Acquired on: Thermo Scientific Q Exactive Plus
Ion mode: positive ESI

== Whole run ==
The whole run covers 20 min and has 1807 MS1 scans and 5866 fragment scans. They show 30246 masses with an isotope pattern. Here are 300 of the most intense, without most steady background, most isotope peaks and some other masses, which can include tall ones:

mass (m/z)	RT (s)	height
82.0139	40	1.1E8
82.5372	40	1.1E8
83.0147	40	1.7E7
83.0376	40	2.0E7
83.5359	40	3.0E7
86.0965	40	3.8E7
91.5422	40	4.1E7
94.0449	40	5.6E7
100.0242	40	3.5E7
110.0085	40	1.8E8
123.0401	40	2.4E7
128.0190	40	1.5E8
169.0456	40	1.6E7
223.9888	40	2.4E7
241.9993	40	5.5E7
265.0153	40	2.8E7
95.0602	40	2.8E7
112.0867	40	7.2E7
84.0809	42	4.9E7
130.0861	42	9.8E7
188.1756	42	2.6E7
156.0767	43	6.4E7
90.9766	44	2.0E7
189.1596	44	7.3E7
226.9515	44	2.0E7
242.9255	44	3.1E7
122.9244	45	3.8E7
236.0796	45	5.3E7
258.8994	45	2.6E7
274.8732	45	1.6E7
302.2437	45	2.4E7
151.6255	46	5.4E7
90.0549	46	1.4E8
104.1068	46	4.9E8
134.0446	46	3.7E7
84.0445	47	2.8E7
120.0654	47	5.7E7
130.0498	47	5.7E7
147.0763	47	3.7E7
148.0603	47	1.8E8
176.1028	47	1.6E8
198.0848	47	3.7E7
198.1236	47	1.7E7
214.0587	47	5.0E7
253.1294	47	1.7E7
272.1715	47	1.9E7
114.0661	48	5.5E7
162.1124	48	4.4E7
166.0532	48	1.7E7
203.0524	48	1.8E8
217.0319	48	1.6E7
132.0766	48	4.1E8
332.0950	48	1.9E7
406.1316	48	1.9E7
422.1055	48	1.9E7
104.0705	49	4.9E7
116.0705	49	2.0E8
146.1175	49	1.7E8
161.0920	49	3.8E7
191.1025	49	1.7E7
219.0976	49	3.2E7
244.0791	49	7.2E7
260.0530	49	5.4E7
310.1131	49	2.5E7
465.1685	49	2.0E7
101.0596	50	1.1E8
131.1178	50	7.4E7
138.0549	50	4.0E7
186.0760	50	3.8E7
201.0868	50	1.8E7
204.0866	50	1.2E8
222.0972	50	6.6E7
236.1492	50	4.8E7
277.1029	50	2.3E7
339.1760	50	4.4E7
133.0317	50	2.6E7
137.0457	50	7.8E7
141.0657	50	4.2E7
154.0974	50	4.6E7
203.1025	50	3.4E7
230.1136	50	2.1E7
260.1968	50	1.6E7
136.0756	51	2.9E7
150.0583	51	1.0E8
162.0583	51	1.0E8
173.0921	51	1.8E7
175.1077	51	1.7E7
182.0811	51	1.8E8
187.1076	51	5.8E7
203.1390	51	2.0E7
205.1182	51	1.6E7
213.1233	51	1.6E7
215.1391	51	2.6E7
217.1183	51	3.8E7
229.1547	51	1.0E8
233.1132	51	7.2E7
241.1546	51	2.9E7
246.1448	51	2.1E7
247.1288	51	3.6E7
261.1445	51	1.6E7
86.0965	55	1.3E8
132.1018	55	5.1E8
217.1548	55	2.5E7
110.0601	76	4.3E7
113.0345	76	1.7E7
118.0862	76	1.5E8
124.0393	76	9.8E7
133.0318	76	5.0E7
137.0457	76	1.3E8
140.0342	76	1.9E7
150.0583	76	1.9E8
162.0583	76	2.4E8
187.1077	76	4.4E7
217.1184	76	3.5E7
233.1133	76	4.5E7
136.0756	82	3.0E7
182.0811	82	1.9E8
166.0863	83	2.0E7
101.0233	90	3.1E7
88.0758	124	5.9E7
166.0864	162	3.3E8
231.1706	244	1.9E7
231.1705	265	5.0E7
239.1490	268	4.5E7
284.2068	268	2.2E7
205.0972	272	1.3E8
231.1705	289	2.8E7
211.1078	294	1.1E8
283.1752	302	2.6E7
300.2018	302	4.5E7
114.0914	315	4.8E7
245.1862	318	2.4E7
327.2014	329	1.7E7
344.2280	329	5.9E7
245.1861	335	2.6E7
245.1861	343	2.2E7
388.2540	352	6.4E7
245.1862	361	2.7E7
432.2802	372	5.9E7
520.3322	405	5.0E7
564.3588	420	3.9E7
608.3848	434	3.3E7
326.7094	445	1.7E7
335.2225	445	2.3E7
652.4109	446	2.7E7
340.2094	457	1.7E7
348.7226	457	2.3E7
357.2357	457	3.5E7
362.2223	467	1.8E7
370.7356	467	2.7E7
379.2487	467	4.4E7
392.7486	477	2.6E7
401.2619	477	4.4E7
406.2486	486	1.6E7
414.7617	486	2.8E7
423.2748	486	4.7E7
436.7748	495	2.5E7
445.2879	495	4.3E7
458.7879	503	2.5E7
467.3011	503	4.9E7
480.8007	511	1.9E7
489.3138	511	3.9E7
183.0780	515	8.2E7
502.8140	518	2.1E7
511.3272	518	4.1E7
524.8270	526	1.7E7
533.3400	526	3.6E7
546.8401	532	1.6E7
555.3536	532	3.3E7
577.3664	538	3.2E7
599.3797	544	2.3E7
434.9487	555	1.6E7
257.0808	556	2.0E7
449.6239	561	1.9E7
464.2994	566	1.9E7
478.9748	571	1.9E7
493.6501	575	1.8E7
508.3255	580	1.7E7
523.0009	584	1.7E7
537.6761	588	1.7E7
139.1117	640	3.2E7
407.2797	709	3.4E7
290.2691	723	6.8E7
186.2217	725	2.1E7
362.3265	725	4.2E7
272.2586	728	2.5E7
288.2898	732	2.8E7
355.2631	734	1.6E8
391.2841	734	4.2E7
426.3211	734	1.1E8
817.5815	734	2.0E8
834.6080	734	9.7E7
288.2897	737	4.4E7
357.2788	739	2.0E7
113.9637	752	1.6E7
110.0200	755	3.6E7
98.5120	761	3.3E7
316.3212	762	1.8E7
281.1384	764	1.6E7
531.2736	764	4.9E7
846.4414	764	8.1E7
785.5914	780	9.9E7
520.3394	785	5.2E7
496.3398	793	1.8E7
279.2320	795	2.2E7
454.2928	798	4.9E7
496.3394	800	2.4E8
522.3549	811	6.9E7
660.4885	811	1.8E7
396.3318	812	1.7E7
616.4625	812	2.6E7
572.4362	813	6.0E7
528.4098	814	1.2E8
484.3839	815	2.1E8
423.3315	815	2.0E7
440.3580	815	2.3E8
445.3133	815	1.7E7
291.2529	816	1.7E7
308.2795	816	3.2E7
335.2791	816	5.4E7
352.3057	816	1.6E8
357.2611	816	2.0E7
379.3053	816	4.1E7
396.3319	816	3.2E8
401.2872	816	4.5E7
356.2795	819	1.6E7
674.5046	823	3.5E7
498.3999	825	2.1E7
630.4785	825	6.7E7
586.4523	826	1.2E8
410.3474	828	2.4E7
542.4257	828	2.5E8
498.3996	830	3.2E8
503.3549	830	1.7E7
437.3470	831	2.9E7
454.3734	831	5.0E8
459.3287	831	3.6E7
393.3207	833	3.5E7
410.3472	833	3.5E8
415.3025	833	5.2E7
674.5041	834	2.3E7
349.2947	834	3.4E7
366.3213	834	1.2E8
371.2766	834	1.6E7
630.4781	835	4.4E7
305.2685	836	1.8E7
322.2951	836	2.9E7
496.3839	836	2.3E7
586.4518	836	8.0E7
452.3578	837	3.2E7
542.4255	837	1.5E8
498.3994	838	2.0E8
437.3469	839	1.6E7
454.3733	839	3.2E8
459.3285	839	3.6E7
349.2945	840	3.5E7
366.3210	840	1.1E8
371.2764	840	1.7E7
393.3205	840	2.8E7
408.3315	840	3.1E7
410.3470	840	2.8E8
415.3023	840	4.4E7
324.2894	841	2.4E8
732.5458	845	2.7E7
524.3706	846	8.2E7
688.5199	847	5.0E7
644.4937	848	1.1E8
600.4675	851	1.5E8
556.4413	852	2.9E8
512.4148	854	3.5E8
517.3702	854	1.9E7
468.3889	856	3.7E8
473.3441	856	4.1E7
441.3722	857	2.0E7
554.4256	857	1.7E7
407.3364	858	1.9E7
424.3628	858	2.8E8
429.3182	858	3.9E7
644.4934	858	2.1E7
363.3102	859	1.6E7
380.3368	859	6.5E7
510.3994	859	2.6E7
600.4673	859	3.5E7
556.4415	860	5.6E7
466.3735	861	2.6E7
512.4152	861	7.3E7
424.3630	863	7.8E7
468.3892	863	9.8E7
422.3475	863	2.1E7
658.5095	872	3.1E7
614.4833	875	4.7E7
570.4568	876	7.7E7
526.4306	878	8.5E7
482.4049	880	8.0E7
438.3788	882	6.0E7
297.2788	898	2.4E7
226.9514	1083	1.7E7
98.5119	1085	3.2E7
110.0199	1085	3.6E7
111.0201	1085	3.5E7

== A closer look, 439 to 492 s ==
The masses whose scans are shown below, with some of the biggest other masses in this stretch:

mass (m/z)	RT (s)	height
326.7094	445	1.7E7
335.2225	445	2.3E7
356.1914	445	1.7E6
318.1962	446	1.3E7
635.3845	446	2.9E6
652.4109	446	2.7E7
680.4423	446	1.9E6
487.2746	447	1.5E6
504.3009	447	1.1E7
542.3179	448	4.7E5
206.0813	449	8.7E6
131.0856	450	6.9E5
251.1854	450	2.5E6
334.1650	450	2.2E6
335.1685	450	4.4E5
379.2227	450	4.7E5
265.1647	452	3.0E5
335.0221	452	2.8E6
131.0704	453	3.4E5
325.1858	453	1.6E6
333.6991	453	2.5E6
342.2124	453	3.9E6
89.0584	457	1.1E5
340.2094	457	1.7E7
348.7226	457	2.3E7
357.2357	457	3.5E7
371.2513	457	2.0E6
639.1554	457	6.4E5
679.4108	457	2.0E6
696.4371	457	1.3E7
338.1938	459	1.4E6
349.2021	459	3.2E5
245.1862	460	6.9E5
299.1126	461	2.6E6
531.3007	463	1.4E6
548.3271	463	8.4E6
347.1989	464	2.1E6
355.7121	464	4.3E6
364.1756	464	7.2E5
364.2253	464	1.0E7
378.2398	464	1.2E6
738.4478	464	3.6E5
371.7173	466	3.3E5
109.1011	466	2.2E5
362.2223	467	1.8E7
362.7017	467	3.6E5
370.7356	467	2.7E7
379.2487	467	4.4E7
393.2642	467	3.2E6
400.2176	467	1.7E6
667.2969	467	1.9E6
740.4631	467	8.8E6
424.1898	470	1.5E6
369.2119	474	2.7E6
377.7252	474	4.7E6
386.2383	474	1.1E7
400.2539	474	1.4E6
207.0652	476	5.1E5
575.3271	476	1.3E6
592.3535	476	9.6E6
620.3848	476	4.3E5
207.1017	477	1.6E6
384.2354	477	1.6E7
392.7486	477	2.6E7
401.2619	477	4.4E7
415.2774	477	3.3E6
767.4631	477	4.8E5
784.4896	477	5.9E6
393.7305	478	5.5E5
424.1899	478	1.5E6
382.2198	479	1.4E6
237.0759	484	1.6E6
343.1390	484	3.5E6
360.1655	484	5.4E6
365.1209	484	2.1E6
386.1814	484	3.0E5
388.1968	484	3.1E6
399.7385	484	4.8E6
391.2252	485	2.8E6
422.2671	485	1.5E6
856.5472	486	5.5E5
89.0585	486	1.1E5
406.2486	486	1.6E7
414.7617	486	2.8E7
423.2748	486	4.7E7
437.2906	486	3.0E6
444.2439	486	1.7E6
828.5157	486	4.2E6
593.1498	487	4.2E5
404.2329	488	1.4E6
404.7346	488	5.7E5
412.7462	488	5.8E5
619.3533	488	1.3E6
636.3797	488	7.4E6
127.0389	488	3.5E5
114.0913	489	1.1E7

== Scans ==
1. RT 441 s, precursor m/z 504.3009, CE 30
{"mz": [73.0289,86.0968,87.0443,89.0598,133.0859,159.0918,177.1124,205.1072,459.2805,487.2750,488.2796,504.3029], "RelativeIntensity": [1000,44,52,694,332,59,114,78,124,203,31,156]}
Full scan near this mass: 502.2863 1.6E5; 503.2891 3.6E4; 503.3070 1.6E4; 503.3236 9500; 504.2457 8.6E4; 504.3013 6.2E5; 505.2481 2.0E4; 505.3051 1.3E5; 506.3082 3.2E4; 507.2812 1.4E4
Ion C21H46NO12+, likely [M+NH4]+ of C21H42O12; structure open. Confidence 0.91. Likely class: Carboxylic acids and derivatives.
Assigned peaks: m/z 73.0289 C3H5O2+; m/z 87.0443 C4H7O2+; m/z 89.0598 C4H9O2+; m/z 177.1124 C8H17O4+; m/z 205.1072 C9H17O5+; m/z 459.2805 C20H43O11+; m/z 487.2750 C21H43O12+; m/z 504.3029 C21H46NO12+ (precursor)

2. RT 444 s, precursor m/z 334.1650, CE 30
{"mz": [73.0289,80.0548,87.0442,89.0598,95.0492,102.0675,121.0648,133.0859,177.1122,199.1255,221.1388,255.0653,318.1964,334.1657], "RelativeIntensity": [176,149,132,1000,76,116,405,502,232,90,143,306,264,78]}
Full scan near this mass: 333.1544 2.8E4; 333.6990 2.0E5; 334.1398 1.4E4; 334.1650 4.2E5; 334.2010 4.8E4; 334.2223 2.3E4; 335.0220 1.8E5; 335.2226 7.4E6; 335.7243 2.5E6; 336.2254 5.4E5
Ion C18H24NO5+; neutral C18H23NO5, RDBE 8; structure open.
Assigned peaks: m/z 73.0289 C3H5O2+; m/z 87.0442 C4H7O2+; m/z 95.0492 C6H7O+; m/z 121.0648 C8H9O+; m/z 334.1657 C18H24NO5+ (precursor)

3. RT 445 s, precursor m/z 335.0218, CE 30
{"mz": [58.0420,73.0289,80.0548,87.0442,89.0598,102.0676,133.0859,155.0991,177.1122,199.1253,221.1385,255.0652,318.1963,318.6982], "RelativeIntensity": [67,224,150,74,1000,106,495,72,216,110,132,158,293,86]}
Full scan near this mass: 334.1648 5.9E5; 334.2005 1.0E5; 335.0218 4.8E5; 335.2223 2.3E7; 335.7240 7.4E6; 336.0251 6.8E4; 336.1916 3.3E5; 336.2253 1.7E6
By mass alone: 89.0598 C4H9O2+, 87.0442 C4H7O2+, 73.0289 C3H5O2+. Often a marker: 89.0598 (polyethylene glycol unit); isomers are possible. The spectrum may be mixed.

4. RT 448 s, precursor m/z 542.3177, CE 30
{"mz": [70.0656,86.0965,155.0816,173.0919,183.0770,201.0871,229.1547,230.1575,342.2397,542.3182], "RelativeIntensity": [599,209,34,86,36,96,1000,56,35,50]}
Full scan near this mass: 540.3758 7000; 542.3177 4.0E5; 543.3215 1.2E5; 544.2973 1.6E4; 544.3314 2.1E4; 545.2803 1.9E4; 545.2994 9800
Ion C25H44N5O8+, likely [M+H]+ of C25H43N5O8; structure open. Confidence 0.82.
Assigned peaks: m/z 70.0656 C4H8N+; m/z 86.0965 C5H12N+; m/z 173.0919 C7H13N2O3+; m/z 201.0871 C8H13N2O4+; m/z 229.1547 C11H21N2O3+; m/z 542.3182 C25H44N5O8+ (precursor)

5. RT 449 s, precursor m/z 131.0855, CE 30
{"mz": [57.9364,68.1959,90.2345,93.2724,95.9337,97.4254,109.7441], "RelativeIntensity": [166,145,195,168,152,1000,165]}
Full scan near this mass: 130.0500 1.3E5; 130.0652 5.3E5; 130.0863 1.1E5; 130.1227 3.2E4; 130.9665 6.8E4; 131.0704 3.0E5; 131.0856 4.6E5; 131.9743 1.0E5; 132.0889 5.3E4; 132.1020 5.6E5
Ion formula probably C10H11+. Possibly formed in the source. Much of the strong signal is not assigned to this ion.

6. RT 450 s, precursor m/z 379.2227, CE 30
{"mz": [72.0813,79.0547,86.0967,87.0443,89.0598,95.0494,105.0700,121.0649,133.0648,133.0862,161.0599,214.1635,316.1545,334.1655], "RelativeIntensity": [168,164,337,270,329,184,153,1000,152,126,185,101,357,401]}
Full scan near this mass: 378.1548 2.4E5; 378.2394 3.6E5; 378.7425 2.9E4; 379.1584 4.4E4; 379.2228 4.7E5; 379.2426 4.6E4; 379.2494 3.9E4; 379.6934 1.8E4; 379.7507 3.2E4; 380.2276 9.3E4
Tentative formulas, best first: C20H31N2O5+, score 0.76. If right, neutral C20H30N2O5, [M+H]+. If C20H31N2O5+: assigned ions: 334.1655 C18H24NO5+, 316.1545 C18H22NO4+, 161.0599 C10H9O2+, 133.0648 C9H9O+, 121.0649 C8H9O+, 105.0700 C8H9+, 95.0494 C6H7O+, 87.0443 C4H7O2+, 86.0967 C5H12N+, 79.0547 C6H7+, 72.0813 C4H10N+. Mass differences fit C2H7N to 334.1655.

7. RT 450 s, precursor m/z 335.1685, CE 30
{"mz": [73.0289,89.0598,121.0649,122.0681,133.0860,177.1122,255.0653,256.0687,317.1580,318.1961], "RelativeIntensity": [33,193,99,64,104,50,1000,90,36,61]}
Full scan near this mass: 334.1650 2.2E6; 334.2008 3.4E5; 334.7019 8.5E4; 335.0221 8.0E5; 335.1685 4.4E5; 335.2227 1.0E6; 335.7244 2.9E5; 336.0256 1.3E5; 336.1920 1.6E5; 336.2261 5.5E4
By mass alone: 121.0649 C8H9O+, 89.0598 C4H9O2+. Often a marker: 89.0598 (polyethylene glycol unit); isomers are possible. The spectrum may be mixed.

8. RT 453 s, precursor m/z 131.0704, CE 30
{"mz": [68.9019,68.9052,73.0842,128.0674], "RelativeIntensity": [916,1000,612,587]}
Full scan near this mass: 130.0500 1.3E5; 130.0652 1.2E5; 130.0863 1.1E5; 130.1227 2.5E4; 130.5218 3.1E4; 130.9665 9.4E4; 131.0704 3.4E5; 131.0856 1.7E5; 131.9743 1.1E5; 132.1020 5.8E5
Ion C6H11O3+, likely [M+H]+ of C6H10O3; structure open. Much of the strong signal is not assigned to this ion. The spectrum may be mixed.

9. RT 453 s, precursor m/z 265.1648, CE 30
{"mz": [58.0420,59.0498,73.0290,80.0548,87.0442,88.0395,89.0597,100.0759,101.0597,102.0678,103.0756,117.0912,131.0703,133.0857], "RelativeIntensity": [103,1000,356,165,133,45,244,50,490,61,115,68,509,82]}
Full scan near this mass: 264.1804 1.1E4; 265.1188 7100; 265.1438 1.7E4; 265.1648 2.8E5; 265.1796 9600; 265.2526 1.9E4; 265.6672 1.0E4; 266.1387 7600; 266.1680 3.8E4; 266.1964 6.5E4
[M+H]+ of C12H24O6; best candidate, uncertain: 18-Crown-6, C1COCCOCCOCCOCCOCCO1. Confidence 0.61.
Possible structures for C12H24O6 [M+H]+ (probability): 18-Crown-6, C1COCCOCCOCCOCCOCCO1, p=0.61; 1,3,6,9,12,15-hexaoxacyclooctadecane, C1COCCOCCOCCOCCOCOC1, p=0.12; other, p=0.27
Assigned peaks: m/z 59.0498 C3H7O+; m/z 73.0290 C3H5O2+; m/z 87.0442 C4H7O2+; m/z 89.0597 C4H9O2+; m/z 101.0597 C5H9O2+; m/z 103.0756 C5H11O2+; m/z 117.0912 C6H13O2+; m/z 131.0703 C6H11O3+

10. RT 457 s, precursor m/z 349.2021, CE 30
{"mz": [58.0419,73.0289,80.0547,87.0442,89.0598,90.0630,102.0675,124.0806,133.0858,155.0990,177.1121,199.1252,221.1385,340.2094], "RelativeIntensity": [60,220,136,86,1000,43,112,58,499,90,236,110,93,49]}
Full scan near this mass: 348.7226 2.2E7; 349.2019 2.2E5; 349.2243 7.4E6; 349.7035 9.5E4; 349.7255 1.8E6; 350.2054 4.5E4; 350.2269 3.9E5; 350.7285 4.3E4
Ion formula probably C20H29O5+. Confidence 0.75. The spectrum may be mixed.
Assigned peaks: m/z 73.0289 C3H5O2+; m/z 87.0442 C4H7O2+

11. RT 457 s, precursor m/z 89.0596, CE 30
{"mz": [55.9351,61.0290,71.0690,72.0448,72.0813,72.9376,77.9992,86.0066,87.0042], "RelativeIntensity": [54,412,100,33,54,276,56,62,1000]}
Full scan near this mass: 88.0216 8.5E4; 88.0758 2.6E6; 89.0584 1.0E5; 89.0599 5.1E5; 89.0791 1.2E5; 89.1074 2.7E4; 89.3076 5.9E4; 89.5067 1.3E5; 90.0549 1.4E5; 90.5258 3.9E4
Ion formula C4H9O2+; adduct and structure open. Possibly formed in the source. Much of the strong signal is not assigned to this ion.

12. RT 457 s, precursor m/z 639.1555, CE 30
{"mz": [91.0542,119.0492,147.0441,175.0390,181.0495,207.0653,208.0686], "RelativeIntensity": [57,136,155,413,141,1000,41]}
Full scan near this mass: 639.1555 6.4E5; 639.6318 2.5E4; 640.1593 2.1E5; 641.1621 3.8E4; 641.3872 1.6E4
Ion C28H31O17+, likely [M+H]+ of C28H30O17; structure open. Confidence 0.81.
Assigned peaks: m/z 91.0542 C7H7+; m/z 119.0492 C8H7O+; m/z 147.0441 C9H7O2+; m/z 175.0390 C10H7O3+; m/z 181.0495 C9H9O4+; m/z 207.0653 C11H11O4+

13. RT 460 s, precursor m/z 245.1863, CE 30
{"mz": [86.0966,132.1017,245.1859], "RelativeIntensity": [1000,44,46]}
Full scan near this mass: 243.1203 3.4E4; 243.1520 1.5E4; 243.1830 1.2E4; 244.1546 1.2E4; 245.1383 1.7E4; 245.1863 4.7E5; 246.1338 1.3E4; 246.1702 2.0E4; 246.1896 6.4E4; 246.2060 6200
Ion C12H25N2O3+, likely [M+H]+ of C12H24N2O3; structure open. Confidence 1.00.
Possible structures for C12H24N2O3 [M+H]+ (probability): Isoleucylisoleucine, CCC(C)C(N)C(=O)NC(C(=O)O)C(C)CC, p=0.06; Leucylleucine, CC(C)CC(N)C(=O)NC(CC(C)C)C(=O)O, p=0.05; H-Leu-Ile-OH, CCC(C)C(NC(=O)C(N)CC(C)C)C(=O)O, p=0.05; H-Ile-Leu-OH, CCC(C)C(N)C(=O)NC(CC(C)C)C(=O)O, p=0.04; other, p=0.80
Assigned peaks: m/z 86.0966 C5H12N+; m/z 132.1017 C6H14NO2+; m/z 245.1859 C12H25N2O3+ (precursor)

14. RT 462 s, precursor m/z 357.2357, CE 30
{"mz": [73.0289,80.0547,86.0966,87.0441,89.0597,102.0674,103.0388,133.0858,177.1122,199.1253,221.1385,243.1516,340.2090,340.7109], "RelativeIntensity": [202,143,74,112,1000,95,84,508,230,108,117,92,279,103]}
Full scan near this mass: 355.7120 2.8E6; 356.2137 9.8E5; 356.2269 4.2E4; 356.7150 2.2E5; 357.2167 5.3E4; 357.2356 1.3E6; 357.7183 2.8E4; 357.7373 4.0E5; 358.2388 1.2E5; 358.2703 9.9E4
Reads as multiply charged ion. Another ion of the same compound would help confirm this. Confidence 0.90.

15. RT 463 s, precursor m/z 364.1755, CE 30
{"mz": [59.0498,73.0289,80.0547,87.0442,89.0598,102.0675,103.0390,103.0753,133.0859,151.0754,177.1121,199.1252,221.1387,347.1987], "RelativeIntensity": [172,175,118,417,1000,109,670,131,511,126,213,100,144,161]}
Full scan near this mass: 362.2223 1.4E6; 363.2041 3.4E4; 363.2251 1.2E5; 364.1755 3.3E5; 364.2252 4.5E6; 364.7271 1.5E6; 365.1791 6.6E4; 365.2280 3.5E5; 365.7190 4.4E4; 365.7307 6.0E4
Ion formula probably C19H26NO6+. Confidence 0.88. The spectrum may be mixed.
Assigned peaks: m/z 59.0498 C3H7O+; m/z 73.0289 C3H5O2+; m/z 87.0442 C4H7O2+; m/z 89.0598 C4H9O2+; m/z 103.0390 C4H7O3+; m/z 103.0753 C5H11O2+; m/z 151.0754 C9H11O2+; m/z 177.1121 C8H17O4+; m/z 221.1387 C10H21O5+

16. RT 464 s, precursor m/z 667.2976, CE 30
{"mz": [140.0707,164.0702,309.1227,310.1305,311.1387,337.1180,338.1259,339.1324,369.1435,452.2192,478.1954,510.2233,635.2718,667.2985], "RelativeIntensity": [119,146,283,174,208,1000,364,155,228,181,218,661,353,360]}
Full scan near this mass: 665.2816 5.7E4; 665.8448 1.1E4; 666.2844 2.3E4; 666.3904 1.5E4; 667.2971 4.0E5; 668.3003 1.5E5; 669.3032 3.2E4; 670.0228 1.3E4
Ion formula probably C34H43N4O10+. Confidence 0.72.
Assigned peaks: m/z 140.0707 C7H10NO2+; m/z 164.0702 C9H10NO2+; m/z 309.1227 C18H17N2O3+; m/z 310.1305 C18H18N2O3+•; m/z 311.1387 C18H19N2O3+; m/z 337.1180 C19H17N2O4+; m/z 338.1259 C19H18N2O4+•; m/z 339.1324 C16H21NO7+•; m/z 369.1435 C20H21N2O5+; m/z 452.2192 C25H30N3O5+; m/z 478.1954 C23H30N2O9+•; m/z 510.2233 C27H32N3O7+; m/z 635.2718 C33H39N4O9+; m/z 667.2985 C34H43N4O10+ (precursor)

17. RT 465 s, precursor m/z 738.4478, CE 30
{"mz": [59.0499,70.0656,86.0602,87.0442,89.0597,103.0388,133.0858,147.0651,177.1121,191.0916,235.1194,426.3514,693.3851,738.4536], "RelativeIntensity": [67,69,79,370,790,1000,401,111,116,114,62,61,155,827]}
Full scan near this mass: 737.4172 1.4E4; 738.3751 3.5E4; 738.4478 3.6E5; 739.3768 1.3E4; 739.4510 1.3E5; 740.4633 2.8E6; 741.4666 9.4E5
By mass alone: 147.0651 C6H11O4+, 103.0388 C4H7O3+, 89.0597 C4H9O2+, 87.0442 C4H7O2+, 86.0602 C4H8NO+, 70.0656 C4H8N+. Often a marker: 89.0597 (polyethylene glycol unit); isomers are possible.

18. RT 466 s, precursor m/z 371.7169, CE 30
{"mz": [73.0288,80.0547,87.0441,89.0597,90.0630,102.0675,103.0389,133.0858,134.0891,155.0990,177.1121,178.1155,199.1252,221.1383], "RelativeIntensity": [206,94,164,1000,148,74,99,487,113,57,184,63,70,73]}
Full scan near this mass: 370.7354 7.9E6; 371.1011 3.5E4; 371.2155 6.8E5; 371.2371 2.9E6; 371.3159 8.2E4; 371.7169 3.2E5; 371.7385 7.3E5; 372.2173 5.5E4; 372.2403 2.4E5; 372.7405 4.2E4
By mass alone: 103.0389 C4H7O3+, 89.0597 C4H9O2+, 87.0441 C4H7O2+, 73.0288 C3H5O2+. Often a marker: 89.0597 (polyethylene glycol unit); isomers are possible. The spectrum may be mixed.

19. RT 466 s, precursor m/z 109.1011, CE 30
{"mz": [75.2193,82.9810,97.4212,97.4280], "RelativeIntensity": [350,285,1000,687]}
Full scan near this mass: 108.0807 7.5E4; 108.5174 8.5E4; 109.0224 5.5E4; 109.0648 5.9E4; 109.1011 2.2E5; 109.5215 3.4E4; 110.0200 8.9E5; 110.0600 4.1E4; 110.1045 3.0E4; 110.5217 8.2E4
Ion formula probably C8H13+. Possibly formed in the source. Much of the strong signal is not assigned to this ion. The spectrum may be mixed.

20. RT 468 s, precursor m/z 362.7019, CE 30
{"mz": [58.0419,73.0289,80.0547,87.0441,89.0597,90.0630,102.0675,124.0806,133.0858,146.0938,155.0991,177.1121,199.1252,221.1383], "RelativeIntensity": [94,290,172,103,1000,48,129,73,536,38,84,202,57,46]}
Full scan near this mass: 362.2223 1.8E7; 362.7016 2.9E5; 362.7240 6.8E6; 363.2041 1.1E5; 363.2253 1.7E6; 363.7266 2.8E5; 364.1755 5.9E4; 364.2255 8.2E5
By mass alone: 89.0597 C4H9O2+, 87.0441 C4H7O2+, 73.0289 C3H5O2+. Often a marker: 89.0597 (polyethylene glycol unit); isomers are possible. The spectrum may be mixed.

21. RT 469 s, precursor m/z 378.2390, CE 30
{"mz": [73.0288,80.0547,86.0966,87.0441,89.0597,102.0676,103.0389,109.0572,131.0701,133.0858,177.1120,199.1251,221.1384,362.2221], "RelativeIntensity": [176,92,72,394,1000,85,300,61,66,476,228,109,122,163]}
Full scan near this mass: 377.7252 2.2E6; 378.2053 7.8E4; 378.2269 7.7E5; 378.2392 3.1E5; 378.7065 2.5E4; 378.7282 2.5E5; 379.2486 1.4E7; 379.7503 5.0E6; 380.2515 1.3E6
Ion C20H32N3O4+, likely [M+H]+ of C20H31N3O4; structure open. This scan alone may not settle the call. Confidence 0.91. The spectrum may be mixed.
Assigned peaks: m/z 73.0288 C3H5O2+; m/z 86.0966 C5H12N+; m/z 87.0441 C4H7O2+; m/z 103.0389 C4H7O3+; m/z 131.0701 C6H11O3+

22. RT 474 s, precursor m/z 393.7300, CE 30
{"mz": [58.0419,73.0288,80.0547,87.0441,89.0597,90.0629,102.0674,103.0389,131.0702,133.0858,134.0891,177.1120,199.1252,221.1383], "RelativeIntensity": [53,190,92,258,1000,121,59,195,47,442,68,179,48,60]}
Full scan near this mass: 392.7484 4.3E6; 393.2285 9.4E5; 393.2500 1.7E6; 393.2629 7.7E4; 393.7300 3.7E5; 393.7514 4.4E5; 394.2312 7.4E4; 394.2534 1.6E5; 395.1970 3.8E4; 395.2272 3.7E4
By mass alone: 103.0389 C4H7O3+, 89.0597 C4H9O2+, 87.0441 C4H7O2+, 73.0288 C3H5O2+. Often a marker: 89.0597 (polyethylene glycol unit); isomers are possible. The spectrum may be mixed.

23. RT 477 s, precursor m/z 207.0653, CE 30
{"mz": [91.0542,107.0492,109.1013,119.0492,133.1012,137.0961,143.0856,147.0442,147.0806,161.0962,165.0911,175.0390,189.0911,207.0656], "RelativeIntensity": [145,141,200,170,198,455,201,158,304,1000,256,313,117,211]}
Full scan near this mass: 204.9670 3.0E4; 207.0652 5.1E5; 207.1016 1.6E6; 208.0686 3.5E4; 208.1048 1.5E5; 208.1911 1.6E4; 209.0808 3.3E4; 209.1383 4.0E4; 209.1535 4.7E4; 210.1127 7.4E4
Ion formula C11H11O4+; adduct and structure open. Much of the strong signal is not assigned to this ion. The spectrum may be mixed.

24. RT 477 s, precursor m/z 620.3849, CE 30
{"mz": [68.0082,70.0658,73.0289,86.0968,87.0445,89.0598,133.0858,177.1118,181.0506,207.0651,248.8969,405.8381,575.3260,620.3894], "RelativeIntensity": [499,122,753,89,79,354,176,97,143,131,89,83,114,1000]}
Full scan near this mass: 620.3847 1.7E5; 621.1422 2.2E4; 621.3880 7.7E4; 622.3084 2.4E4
Mass differences fit C2H7N to 575.3260. By mass alone: 89.0598 C4H9O2+, 87.0445 C4H7O2+, 86.0968 C5H12N+, 73.0289 C3H5O2+. Often a marker: 89.0598 (polyethylene glycol unit); isomers are possible.

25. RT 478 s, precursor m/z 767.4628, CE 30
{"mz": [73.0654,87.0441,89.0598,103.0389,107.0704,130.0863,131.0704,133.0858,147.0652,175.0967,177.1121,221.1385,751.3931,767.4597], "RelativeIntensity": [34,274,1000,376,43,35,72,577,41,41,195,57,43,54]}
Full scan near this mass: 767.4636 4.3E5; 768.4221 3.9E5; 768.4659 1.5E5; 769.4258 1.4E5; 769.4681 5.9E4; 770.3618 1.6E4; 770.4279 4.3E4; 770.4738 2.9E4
[M+H]+ of C34H70O18, probably HO-PEG17-OH, OCCOCCOCCOCCOCCOCCOCCOCCOCCOCCOCCOCCOCCOCCOCCOCCOCCO. Confidence 0.78.
Possible structures for C34H70O18 [M+H]+ (probability): HO-PEG17-OH, OCCOCCOCCOCCOCCOCCOCCOCCOCCOCCOCCOCCOCCOCCOCCOCCOCCO, p=0.78; other, p=0.22
Assigned peaks: m/z 87.0441 C4H7O2+; m/z 89.0598 C4H9O2+ (piece *CCOCCO); m/z 103.0389 C4H7O3+; m/z 107.0704 C4H11O3+ (piece *OCCOCCO); m/z 131.0704 C6H11O3+; m/z 147.0652 C6H11O4+; m/z 175.0967 C8H15O4+; m/z 177.1121 C8H17O4+ (piece *CCOCCOCCOCCO); m/z 221.1385 C10H21O5+ (piece *CCOCCOCCOCCOCCO); m/z 767.4597 C34H71O18+ (precursor)

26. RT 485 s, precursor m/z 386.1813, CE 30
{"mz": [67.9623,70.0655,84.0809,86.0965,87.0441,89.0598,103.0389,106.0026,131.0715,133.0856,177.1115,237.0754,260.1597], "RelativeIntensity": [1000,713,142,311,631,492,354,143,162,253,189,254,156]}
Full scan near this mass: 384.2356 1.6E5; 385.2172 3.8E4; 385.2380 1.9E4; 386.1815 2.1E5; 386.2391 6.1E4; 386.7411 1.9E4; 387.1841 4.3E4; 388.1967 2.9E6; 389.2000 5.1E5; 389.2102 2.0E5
Ion formula C18H28NO8+; adduct and structure open. Another ion of the same compound would help confirm this. Confidence 0.94.
Assigned peaks: m/z 70.0655 C4H8N+; m/z 84.0809 C5H10N+; m/z 86.0965 C5H12N+; m/z 87.0441 C4H7O2+; m/z 89.0598 C4H9O2+; m/z 103.0389 C4H7O3+; m/z 177.1115 C8H17O4+; m/z 237.0754 C12H13O5+

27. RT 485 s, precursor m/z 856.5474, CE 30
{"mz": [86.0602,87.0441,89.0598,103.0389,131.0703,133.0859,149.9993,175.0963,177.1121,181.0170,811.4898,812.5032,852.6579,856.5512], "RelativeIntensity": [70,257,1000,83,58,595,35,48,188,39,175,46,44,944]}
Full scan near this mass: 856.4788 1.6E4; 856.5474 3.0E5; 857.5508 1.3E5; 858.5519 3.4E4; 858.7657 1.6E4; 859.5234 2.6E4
Ion formula probably C38H82NO19+. Confidence 0.66.
Possible structures for C38H78O19 [M+NH4]+ (probability): CCC(CO)(COCCOCCOCCOCCOCCOCCOCCOCCO)COCCOCCOCCOCCOCCOCCOCCOCCO (in silico), p=0.08; OCCOCCOCCOCCOCCOCCOCCOCCOCCCCOCCOCCOCCOCCOCCOCCOCCOCCOCCO, p=0.04; other, p=0.88
Assigned peaks: m/z 87.0441 C4H7O2+; m/z 89.0598 C4H9O2+; m/z 103.0389 C4H7O3+; m/z 131.0703 C6H11O3+; m/z 175.0963 C8H15O4+; m/z 177.1121 C8H17O4+; m/z 811.4898 C36H75O19+; m/z 856.5512 C38H82NO19+ (precursor)

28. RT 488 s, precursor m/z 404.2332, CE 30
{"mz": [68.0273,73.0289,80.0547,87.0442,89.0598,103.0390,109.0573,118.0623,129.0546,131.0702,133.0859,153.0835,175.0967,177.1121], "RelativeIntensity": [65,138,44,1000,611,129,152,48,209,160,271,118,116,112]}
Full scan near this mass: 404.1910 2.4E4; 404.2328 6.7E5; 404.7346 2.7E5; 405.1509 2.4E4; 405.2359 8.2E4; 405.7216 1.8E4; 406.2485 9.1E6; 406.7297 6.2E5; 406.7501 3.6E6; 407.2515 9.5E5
By mass alone: 131.0702 C6H11O3+, 129.0546 C6H9O3+, 103.0390 C4H7O3+, 89.0598 C4H9O2+, 87.0442 C4H7O2+, 73.0289 C3H5O2+. Often a marker: 89.0598 (polyethylene glycol unit); isomers are possible.

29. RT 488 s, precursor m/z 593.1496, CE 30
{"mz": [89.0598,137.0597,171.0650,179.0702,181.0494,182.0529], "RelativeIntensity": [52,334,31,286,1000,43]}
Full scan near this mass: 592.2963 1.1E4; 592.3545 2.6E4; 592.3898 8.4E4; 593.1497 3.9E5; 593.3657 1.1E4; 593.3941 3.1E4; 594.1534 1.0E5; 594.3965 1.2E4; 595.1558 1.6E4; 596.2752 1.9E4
Ion formula probably C27H29O15+. Confidence 0.53.
Assigned peaks: m/z 89.0598 C4H9O2+; m/z 137.0597 C8H9O2+; m/z 179.0702 C10H11O3+; m/z 181.0494 C9H9O4+

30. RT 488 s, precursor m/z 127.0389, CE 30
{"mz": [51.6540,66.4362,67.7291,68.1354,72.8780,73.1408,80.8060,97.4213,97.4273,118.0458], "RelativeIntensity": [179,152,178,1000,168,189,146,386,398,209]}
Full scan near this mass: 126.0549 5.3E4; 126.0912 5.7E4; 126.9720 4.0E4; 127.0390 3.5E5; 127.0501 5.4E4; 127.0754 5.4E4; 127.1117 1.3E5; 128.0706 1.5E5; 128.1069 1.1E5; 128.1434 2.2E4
Ion formula probably C6H7O3+. Another ion of the same compound would help confirm this. Much of the strong signal is not assigned to this ion.

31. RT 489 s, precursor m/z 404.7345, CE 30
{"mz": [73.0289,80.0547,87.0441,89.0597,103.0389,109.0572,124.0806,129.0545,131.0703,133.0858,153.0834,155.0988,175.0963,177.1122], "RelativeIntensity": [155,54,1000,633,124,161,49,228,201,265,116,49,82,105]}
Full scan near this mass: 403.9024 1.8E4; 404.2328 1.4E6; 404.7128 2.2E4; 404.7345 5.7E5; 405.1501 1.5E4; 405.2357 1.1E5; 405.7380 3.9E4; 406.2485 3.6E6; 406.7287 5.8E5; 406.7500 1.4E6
By mass alone: 131.0703 C6H11O3+, 129.0545 C6H9O3+, 103.0389 C4H7O3+, 89.0597 C4H9O2+, 87.0441 C4H7O2+, 73.0289 C3H5O2+. Often a marker: 89.0597 (polyethylene glycol unit); isomers are possible. The spectrum may be mixed.

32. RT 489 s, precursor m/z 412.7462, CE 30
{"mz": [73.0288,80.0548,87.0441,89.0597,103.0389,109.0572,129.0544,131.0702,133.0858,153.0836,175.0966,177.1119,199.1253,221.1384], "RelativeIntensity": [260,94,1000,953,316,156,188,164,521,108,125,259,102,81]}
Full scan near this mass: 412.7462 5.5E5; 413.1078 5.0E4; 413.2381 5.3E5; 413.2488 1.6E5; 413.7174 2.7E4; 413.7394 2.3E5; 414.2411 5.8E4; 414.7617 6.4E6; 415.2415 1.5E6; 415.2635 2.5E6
By mass alone: 131.0702 C6H11O3+, 129.0544 C6H9O3+, 103.0389 C4H7O3+, 89.0597 C4H9O2+, 87.0441 C4H7O2+, 73.0288 C3H5O2+. Often a marker: 89.0597 (polyethylene glycol unit); isomers are possible. The spectrum may be mixed.

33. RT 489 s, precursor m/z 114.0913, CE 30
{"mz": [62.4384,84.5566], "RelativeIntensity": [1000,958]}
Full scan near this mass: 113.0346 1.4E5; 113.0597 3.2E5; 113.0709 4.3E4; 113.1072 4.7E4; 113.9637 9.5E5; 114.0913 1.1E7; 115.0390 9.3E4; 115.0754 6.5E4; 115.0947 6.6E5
Ion formula probably C6H12NO+. This scan alone may not settle the call. Much of the strong signal is not assigned to this ion.

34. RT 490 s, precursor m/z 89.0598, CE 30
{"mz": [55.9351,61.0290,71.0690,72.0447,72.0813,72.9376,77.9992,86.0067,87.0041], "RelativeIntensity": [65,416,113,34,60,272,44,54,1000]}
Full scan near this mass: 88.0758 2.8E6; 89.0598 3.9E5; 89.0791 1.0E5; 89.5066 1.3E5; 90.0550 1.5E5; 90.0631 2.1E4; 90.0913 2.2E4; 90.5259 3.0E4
Ion formula probably C4H9O2+. Possibly formed in the source. Much of the strong signal is not assigned to this ion.

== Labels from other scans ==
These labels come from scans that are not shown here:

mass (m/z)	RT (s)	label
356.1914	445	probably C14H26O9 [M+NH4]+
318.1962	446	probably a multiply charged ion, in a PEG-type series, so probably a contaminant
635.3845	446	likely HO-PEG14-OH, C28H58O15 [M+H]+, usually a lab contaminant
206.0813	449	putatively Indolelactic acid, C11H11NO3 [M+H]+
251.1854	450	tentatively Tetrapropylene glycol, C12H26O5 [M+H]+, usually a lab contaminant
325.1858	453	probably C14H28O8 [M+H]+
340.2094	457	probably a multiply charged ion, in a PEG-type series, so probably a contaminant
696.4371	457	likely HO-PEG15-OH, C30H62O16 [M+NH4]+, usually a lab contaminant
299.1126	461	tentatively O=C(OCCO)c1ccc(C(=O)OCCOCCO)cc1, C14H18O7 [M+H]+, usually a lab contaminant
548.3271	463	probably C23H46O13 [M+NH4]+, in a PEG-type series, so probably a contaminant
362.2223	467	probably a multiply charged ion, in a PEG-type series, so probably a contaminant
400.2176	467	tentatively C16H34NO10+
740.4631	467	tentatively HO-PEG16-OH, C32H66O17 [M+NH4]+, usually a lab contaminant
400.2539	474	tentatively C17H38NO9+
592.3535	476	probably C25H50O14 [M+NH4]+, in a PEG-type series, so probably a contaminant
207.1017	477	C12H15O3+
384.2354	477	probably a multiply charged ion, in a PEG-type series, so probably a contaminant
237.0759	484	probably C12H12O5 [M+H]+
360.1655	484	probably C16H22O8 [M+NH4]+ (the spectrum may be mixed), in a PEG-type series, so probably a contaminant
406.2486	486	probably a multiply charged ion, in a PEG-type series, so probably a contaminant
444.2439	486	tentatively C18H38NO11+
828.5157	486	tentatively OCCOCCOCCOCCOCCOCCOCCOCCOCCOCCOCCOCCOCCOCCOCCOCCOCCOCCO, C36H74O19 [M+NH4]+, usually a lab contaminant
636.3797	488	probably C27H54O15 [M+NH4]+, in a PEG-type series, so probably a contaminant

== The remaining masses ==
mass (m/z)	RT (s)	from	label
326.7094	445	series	likely an ethoxylated polymer, one of a series 44.026 Da apart in neutral mass
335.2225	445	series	likely an ethoxylated polymer, one of a series 44.026 Da apart in neutral mass
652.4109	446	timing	probably [M+NH4]+ of the molecule that gives 635.3845 (likely HO-PEG14-OH), usually a lab contaminant
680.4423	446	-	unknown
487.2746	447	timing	probably [M+H]+ of the molecule that gives 504.3009 (C21H42O12), in a PEG-type series, so probably a contaminant
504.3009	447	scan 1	probably C21H42O12 [M+NH4]+, in a PEG-type series, so probably a contaminant
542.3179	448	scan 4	probably C25H43N5O8 [M+H]+
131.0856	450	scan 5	tentatively C10H11+ (the spectrum may be mixed)
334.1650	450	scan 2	C18H24NO5+
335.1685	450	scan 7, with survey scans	probably an isotope peak of 334.1650
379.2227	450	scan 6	unknown
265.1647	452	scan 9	tentatively 18-Crown-6, C12H24O6 [M+H]+, usually a lab contaminant
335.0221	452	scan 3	unknown
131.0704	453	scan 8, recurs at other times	probably C6H10O3 [M+H]+ (the spectrum may be mixed) (perhaps background, or a peak's tail)
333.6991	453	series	likely an ethoxylated polymer, one of a series 44.026 Da apart in neutral mass
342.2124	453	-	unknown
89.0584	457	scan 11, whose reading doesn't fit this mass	unknown
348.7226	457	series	likely an ethoxylated polymer, one of a series 44.026 Da apart in neutral mass
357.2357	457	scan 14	probably a multiply charged ion, in a PEG-type series, so probably a contaminant
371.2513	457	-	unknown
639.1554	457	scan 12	probably C28H30O17 [M+H]+
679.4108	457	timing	probably [M+H]+ of the molecule that gives 696.4371 (likely HO-PEG15-OH), usually a lab contaminant
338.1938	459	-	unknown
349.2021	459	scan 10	tentatively C20H29O5+ (the spectrum may be mixed)
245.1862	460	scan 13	probably C12H24N2O3 [M+H]+
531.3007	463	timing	probably [M+H]+ of the molecule that gives 548.3271 (C23H46O13), in a PEG-type series, so probably a contaminant
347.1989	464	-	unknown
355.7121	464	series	likely an ethoxylated polymer, one of a series 44.026 Da apart in neutral mass
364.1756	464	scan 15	tentatively C19H26NO6+ (the spectrum may be mixed)
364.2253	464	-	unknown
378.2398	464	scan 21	probably C20H31N3O4 [M+H]+ (the spectrum may be mixed)
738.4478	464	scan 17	unknown
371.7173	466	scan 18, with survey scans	probably an isotope peak of 371.2157
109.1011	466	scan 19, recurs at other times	tentatively C8H13+ (the spectrum may be mixed) (perhaps background, or a peak's tail)
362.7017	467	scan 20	unknown
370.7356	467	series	likely an ethoxylated polymer, one of a series 44.026 Da apart in neutral mass
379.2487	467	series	likely an ethoxylated polymer, one of a series 44.026 Da apart in neutral mass
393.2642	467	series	likely an ethoxylated polymer, one of a series 44.026 Da apart in neutral mass
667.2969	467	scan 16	tentatively C34H43N4O10+
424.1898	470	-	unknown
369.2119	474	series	likely an ethoxylated polymer, one of a series 44.026 Da apart in neutral mass
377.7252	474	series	likely an ethoxylated polymer, one of a series 44.026 Da apart in neutral mass
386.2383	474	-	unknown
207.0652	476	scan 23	probably C11H11O4+ (the spectrum may be mixed)
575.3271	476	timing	probably [M+H]+ of the molecule that gives 592.3535 (C25H50O14), in a PEG-type series, so probably a contaminant
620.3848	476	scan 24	unknown
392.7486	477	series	likely an ethoxylated polymer, one of a series 44.026 Da apart in neutral mass
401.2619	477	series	likely an ethoxylated polymer, one of a series 44.026 Da apart in neutral mass
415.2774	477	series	likely an ethoxylated polymer, one of a series 44.026 Da apart in neutral mass
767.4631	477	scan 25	likely HO-PEG17-OH, C34H70O18 [M+H]+, usually a lab contaminant
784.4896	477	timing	probably [M+NH4]+ of the molecule that gives 767.4631 (likely HO-PEG17-OH), usually a lab contaminant
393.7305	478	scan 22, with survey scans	probably an isotope peak of 393.2290
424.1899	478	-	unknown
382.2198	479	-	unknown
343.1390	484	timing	probably [M+H]+ of the molecule that gives 360.1655 (C16H22O8), in a PEG-type series, so probably a contaminant
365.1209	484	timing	probably [M+Na]+ of the molecule that gives 360.1655 (C16H22O8), in a PEG-type series, so probably a contaminant
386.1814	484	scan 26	probably C18H28NO8+
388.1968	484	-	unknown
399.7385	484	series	likely an ethoxylated polymer, one of a series 44.026 Da apart in neutral mass
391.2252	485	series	likely an ethoxylated polymer, one of a series 44.026 Da apart in neutral mass
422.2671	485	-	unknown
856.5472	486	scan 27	tentatively C38H82NO19+
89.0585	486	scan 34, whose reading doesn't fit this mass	unknown
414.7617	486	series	likely an ethoxylated polymer, one of a series 44.026 Da apart in neutral mass
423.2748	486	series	likely an ethoxylated polymer, one of a series 44.026 Da apart in neutral mass
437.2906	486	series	likely an ethoxylated polymer, one of a series 44.026 Da apart in neutral mass
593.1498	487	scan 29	tentatively C27H29O15+
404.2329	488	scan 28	unknown
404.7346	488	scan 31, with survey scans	probably an isotope peak of 404.2329
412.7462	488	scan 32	unknown
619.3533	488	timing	probably [M+H]+ of the molecule that gives 636.3797 (C27H54O15), in a PEG-type series, so probably a contaminant
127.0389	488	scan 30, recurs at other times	tentatively C6H7O3+ (the spectrum may be mixed) (perhaps background, or a peak's tail)
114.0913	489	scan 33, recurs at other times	tentatively C6H12NO+ (the spectrum may be mixed) (perhaps background, or a peak's tail)

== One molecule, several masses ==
- At 446 s, 2 masses probably come from one molecule, likely HO-PEG14-OH (C28H58O15), usually a lab contaminant: 635.3845 [M+H]+ and 652.4109 [M+NH4]+.
- At 447 s, 2 masses probably come from one molecule, C21H42O12, in a PEG-type series, so probably a contaminant: 504.3009 [M+NH4]+ and 487.2746 [M+H]+.
- At 457 s, 2 masses probably come from one molecule, likely HO-PEG15-OH (C30H62O16), usually a lab contaminant: 696.4371 [M+NH4]+ and 679.4108 [M+H]+.
- At 463 s, 2 masses probably come from one molecule, C23H46O13, in a PEG-type series, so probably a contaminant: 548.3271 [M+NH4]+ and 531.3007 [M+H]+.
- At 476 s, 2 masses probably come from one molecule, C25H50O14, in a PEG-type series, so probably a contaminant: 592.3535 [M+NH4]+ and 575.3271 [M+H]+.
- At 477 s, 2 masses probably come from one molecule, likely HO-PEG17-OH (C34H70O18), usually a lab contaminant: 767.4631 [M+H]+ and 784.4896 [M+NH4]+.
- At 484 s, 3 masses probably come from one molecule, C16H22O8, in a PEG-type series, so probably a contaminant: 360.1655 [M+NH4]+, 343.1390 [M+H]+ and 365.1209 [M+Na]+.
- At 488 s, 2 masses probably come from one molecule, C27H54O15, in a PEG-type series, so probably a contaminant: 636.3797 [M+NH4]+ and 619.3533 [M+H]+.